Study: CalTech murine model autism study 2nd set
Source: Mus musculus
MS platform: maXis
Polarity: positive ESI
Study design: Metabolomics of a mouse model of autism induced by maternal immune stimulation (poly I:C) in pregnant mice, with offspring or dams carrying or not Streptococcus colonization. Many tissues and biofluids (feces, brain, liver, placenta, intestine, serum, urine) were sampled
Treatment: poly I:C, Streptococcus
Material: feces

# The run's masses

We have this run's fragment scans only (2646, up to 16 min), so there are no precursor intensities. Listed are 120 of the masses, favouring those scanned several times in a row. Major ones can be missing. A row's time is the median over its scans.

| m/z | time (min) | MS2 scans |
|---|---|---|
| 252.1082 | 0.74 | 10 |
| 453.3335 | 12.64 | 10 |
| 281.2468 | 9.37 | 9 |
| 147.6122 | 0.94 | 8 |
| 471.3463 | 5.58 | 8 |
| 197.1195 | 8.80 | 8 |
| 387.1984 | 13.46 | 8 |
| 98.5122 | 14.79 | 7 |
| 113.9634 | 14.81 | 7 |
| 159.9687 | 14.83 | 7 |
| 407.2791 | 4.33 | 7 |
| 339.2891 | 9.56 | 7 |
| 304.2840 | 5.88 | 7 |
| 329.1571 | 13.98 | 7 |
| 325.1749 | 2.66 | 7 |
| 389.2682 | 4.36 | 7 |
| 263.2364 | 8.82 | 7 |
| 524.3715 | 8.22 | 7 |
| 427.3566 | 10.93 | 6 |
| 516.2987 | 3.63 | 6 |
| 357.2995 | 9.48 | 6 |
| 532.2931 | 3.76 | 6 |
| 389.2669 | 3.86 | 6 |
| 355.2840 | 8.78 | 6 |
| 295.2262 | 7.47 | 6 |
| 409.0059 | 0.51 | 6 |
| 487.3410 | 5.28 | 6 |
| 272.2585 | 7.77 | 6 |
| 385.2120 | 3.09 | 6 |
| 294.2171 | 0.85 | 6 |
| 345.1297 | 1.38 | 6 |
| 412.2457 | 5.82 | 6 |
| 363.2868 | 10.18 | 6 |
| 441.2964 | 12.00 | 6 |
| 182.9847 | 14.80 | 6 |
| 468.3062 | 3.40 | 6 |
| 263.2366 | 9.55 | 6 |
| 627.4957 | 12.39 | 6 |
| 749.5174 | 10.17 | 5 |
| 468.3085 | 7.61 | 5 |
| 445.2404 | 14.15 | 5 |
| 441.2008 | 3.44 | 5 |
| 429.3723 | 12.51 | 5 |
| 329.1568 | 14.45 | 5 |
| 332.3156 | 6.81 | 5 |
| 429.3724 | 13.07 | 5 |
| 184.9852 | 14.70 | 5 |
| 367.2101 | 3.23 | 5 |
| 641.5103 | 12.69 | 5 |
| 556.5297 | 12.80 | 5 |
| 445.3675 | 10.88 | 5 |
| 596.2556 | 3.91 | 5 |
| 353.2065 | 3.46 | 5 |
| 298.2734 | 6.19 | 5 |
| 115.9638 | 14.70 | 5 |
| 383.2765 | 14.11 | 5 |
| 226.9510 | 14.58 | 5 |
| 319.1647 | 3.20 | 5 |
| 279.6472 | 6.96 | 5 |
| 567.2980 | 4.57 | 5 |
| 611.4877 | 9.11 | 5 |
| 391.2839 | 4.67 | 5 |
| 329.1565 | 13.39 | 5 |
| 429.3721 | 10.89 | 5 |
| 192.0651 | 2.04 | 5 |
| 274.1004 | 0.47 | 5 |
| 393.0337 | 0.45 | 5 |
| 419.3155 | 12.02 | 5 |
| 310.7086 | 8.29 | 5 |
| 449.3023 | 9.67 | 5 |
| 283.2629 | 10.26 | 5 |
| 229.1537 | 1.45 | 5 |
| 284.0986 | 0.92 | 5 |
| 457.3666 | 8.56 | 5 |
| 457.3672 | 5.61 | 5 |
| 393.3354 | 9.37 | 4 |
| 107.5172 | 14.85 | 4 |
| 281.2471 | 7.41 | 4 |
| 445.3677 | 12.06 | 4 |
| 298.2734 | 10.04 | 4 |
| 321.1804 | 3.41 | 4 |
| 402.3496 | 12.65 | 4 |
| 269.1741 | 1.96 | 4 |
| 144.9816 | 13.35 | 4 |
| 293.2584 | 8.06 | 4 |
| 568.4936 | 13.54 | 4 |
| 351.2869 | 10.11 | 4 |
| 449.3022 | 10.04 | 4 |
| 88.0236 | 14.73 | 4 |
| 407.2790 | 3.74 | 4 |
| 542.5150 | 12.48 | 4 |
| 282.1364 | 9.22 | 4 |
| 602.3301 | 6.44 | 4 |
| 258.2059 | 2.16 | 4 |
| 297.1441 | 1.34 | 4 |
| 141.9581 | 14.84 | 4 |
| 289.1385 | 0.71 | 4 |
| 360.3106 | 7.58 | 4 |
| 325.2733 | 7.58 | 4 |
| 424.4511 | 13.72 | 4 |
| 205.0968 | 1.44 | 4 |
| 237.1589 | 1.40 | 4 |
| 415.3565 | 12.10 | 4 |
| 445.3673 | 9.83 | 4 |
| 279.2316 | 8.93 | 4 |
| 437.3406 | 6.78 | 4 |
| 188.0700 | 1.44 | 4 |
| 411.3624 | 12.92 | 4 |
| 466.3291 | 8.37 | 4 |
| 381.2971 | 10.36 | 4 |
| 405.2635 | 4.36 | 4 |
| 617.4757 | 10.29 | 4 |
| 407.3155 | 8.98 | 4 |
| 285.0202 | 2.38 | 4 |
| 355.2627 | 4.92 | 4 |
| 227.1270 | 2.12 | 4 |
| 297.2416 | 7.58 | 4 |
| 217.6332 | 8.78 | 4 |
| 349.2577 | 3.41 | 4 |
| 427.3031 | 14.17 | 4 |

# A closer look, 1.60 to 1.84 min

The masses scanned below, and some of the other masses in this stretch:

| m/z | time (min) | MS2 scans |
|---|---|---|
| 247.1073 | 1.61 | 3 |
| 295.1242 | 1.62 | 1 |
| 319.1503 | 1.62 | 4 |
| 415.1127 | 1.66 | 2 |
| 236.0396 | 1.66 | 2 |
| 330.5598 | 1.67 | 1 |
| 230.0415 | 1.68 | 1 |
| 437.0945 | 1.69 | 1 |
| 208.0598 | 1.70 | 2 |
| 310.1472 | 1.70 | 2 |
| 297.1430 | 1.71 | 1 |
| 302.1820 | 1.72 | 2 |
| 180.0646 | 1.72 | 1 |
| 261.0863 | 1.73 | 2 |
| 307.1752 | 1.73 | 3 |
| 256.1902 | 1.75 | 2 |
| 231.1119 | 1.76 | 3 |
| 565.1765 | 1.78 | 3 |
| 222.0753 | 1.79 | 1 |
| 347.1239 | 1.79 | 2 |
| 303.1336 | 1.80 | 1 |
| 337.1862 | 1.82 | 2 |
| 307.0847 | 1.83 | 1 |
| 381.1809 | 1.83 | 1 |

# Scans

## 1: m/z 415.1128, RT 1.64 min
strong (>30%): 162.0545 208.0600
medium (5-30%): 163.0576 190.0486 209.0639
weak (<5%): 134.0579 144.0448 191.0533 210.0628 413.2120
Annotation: The ion is C20H19N2O8+. (p = 0.98).
Annotated peaks: m/z 208.0600 C10H10NO4+ | m/z 162.0545 C9H8NO2+

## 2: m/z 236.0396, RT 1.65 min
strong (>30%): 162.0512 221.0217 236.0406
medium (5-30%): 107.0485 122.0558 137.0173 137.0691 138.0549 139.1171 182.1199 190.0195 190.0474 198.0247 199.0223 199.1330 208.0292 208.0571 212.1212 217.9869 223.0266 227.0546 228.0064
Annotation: No confident formula. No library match.

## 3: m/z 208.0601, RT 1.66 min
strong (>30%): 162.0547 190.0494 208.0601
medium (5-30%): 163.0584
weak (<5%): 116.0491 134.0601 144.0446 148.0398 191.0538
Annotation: The ion is C10H10NO4+. (p = 1.00).
Annotated peaks: m/z 208.0601 precursor | m/z 190.0494 C10H8NO3+ (loss of H2O) | m/z 162.0547 C9H8NO2+ (loss of CH2O2)

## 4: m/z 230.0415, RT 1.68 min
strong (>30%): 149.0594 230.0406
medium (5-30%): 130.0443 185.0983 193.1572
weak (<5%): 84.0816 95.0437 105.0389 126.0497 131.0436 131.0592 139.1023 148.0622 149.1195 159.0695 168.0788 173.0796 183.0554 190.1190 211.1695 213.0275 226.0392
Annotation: Tentative composition C10H9NNaO4+. This ion alone may not settle the call. (p = 0.66).
Annotated peaks: m/z 230.0406 precursor | m/z 149.0594 C9H9O2+ (loss of CNNaO2)

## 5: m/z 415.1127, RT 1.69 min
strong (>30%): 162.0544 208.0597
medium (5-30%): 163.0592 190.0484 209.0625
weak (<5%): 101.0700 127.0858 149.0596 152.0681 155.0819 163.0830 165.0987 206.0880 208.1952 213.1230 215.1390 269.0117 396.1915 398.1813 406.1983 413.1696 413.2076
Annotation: The ion is C20H19N2O8+. (p = 0.98).
Annotated peaks: m/z 208.0597 C10H10NO4+ | m/z 162.0544 C9H8NO2+ | m/z 149.0596 C9H9O2+

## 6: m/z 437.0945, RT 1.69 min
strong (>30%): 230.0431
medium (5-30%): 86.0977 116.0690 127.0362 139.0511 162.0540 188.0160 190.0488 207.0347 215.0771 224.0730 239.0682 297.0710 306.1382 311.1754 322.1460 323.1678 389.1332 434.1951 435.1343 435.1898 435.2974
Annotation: The ion is C20H18N2NaO8+. This ion alone may not settle the call.

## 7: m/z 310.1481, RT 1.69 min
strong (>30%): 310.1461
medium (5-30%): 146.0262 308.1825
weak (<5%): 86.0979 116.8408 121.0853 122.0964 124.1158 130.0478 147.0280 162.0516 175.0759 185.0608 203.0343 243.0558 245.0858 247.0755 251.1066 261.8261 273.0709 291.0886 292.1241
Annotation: Low-mass fragments fit 122.0964 C8H12N+, 121.0853 C5H13O3+. No confident formula. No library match.

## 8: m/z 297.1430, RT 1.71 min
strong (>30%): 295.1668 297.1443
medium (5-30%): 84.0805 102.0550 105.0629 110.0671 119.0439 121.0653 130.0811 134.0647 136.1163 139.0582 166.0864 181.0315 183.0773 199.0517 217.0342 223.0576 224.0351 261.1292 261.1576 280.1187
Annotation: Tentative composition C14H21N2O5+. This scan alone may not settle the call.

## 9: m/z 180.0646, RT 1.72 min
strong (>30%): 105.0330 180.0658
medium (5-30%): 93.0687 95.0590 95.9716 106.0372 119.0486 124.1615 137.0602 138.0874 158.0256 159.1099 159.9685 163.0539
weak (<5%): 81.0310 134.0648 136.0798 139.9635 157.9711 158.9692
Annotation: The ion is C9H10NO3+. (p = 0.95). Class: Benzene and substituted derivatives. This scan alone may not settle the call.
Annotated peaks: m/z 180.0658 precursor | m/z 137.0602 C8H9O2+ (loss of HNCO) | m/z 119.0486 C8H7O+ (loss of CH3NO2) | m/z 105.0330 C7H5O+ (loss of C2H5NO2)

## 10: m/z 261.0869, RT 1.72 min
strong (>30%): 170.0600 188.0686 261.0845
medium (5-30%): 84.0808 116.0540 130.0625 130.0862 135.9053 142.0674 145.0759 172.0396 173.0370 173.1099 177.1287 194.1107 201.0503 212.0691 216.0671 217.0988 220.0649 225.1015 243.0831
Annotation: Low-mass fragments fit 145.0759 C9H9N2+. No confident formula. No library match.

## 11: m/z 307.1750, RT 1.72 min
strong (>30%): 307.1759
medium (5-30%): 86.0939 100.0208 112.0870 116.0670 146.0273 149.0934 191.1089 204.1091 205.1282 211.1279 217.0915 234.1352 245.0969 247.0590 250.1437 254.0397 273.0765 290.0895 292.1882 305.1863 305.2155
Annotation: Low-mass fragments fit 112.0870 C5H10N3+. No confident formula. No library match.

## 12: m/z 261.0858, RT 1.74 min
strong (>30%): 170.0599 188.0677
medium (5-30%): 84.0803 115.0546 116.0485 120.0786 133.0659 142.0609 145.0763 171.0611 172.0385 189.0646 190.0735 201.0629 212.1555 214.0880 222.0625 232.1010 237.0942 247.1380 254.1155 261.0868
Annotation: Tentative composition C13H13N2O4+. This scan alone may not settle the call. (p = 0.71).
Possible structures for C13H12N2O4 [M+H]+ (probability): O=C(O)C1Cc2c([nH]c3ccccc23)C(C(=O)O)N1 24% | something else 76%
Annotated peaks: m/z 261.0868 precursor | m/z 189.0646 C10H9N2O2+ (loss of C3H4O2) | m/z 172.0385 C10H6NO2+ (loss of C3H7NO2) | m/z 170.0599 C11H8NO+ (loss of C2H5NO3) | m/z 145.0763 C9H9N2+ | m/z 116.0485 C8H6N+ | m/z 115.0546 C9H7+

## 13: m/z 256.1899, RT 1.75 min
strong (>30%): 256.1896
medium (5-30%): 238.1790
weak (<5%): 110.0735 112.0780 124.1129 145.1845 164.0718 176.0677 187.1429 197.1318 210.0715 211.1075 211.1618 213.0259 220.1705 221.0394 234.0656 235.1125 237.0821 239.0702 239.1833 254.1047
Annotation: Tentative composition C14H26NO3+.

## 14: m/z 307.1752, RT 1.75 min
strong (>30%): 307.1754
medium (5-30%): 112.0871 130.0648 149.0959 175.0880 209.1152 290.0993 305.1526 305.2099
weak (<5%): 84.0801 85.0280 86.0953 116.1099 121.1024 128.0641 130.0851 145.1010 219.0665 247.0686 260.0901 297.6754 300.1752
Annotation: Low-mass fragments fit 130.0648 C9H8N+, 85.0280 C4H5O2+, 84.0801 C5H10N+. No confident formula. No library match.

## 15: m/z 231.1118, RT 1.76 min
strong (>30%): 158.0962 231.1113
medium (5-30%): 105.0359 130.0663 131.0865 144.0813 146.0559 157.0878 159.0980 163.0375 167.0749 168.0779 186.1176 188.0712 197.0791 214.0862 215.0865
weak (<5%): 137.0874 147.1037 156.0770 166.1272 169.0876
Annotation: Likely Tetrahydroharman-3-carboxylic acid, CC1NC(C(=O)O)Cc2c1[nH]c1ccccc21 (C13H14N2O2, [M+H]+). (p = 0.75). Class: Harmala alkaloids. This scan alone may not settle the call.
Possible structures for C13H14N2O2 [M+H]+ (probability): Tetrahydroharman-3-carboxylic acid, CC1NC(C(=O)O)Cc2c1[nH]c1ccccc21 75% | something else 25%
Annotated peaks: m/z 231.1113 precursor | m/z 214.0862 C13H12NO2+ (loss of NH3) | m/z 188.0712 C11H10NO2+ (loss of C2H5N) | m/z 158.0962 C11H12N+ (loss of C2H3NO2) | m/z 144.0813 C10H10N+ (loss of C3H5NO2)

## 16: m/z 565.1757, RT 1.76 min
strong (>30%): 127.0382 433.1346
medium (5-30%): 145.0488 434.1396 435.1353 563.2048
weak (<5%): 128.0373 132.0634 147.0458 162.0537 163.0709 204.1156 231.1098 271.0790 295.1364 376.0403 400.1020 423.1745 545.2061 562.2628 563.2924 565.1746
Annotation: Tentative composition C23H33O16+. (p = 0.84).
Possible structures for C23H32O16 [M+H]+ (probability): Cc1occc(=O)c1OC1OC(COC(=O)CC(C)(O)CC(=O)O)C(O)C(O)C1OC1OCC(O)(CO)C1O 14% | something else 86%
Annotated peaks: m/z 565.1746 precursor | m/z 435.1353 C14H27O15+ | m/z 433.1346 C18H25O12+ | m/z 145.0488 C6H9O4+ | m/z 127.0382 C6H7O3+

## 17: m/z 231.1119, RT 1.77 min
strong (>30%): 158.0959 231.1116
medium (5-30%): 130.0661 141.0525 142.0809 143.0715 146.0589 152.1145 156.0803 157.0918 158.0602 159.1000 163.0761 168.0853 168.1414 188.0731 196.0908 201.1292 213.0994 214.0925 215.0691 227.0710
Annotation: Likely formula C13H14N2O2 ([M+H]+, ion C13H15N2O2+). (p = 0.77).
Possible structures for C13H14N2O2 [M+H]+ (probability): Tetrahydroharman-3-carboxylic acid, CC1NC(C(=O)O)Cc2c1[nH]c1ccccc21 31% | something else 69%
Annotated peaks: m/z 231.1116 precursor | m/z 163.0761 C10H11O2+ (loss of C3H4N2) | m/z 158.0959 C11H12N+ (loss of C2H3NO2) | m/z 158.0602 C10H8NO+ (loss of C3H7NO) | m/z 156.0803 C11H10N+ (loss of C2H5NO2) | m/z 146.0589 C9H8NO+ (loss of C4H7NO)

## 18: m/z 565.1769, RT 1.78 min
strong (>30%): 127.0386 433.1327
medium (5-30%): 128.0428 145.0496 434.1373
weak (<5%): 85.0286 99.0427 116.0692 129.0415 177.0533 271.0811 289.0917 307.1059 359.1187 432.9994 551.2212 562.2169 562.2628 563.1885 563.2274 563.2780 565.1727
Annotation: Likely formula C23H32O16 ([M+H]+, ion C23H33O16+). (p = 0.92).
Annotated peaks: m/z 565.1727 precursor | m/z 433.1327 C18H25O12+ | m/z 145.0496 C6H9O4+ | m/z 127.0386 C6H7O3+

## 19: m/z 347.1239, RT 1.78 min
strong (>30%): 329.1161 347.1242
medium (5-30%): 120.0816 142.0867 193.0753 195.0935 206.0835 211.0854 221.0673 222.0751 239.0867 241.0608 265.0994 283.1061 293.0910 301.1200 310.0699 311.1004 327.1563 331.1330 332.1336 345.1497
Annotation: Tentative composition C17H19N2O6+.

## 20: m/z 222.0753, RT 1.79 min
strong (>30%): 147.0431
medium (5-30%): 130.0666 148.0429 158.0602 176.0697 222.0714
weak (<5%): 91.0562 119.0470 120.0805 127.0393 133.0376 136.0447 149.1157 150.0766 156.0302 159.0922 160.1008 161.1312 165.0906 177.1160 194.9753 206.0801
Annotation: Likely formula C11H11NO4 ([M+H]+, ion C11H12NO4+). (p = 0.83).
Possible structures for C11H11NO4 [M+H]+ (probability): 2-[[(E)-3-(4-hydroxyphenyl)prop-2-enoyl]amino]acetic acid, O=C(O)CNC(=O)C=Cc1ccc(O)cc1 14% | something else 86%
Annotated peaks: m/z 176.0697 C10H10NO2+ (loss of CH2O2) | m/z 158.0602 C10H8NO+ (loss of CH2O2 + H2O) | m/z 147.0431 C9H7O2+ (loss of C2H5NO2) | m/z 120.0805 C8H10N+

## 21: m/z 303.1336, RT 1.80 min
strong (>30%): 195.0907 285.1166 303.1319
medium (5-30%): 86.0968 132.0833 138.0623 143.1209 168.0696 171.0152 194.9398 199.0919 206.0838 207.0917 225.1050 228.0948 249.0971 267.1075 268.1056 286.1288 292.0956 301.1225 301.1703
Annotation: Tentative composition C16H19N2O4+.

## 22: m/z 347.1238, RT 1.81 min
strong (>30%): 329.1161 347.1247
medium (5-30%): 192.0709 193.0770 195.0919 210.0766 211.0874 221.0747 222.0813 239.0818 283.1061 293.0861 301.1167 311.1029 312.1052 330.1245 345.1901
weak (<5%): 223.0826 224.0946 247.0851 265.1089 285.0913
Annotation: Tentative composition C17H19N2O6+.

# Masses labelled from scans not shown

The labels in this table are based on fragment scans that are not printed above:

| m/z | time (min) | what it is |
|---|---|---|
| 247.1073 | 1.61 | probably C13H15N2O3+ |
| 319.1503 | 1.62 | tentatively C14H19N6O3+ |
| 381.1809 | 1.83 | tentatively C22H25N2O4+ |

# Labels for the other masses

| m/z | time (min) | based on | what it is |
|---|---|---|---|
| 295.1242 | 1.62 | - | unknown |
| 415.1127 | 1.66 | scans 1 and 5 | C20H19N2O8+ |
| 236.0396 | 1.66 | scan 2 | unknown |
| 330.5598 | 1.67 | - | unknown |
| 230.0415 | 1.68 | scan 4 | tentatively C10H9NNaO4+ |
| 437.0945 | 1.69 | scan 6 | probably C20H18N2NaO8+ |
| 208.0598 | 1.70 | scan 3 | C10H10NO4+ |
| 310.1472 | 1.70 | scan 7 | unknown |
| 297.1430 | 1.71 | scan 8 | tentatively C14H21N2O5+ |
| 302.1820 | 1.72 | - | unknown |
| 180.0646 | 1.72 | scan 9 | probably C9H10NO3+ |
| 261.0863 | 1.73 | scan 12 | tentatively C13H13N2O4+ |
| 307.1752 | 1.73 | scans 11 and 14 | unknown |
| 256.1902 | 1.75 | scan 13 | tentatively C14H26NO3+ |
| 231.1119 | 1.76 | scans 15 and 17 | likely Tetrahydroharman-3-carboxylic acid, C13H14N2O2 [M+H]+ |
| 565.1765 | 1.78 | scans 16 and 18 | probably C23H32O16 [M+H]+ |
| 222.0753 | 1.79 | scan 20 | probably C11H11NO4 [M+H]+ |
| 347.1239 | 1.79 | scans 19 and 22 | tentatively C17H19N2O6+ |
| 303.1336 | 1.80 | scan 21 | tentatively C16H19N2O4+ |
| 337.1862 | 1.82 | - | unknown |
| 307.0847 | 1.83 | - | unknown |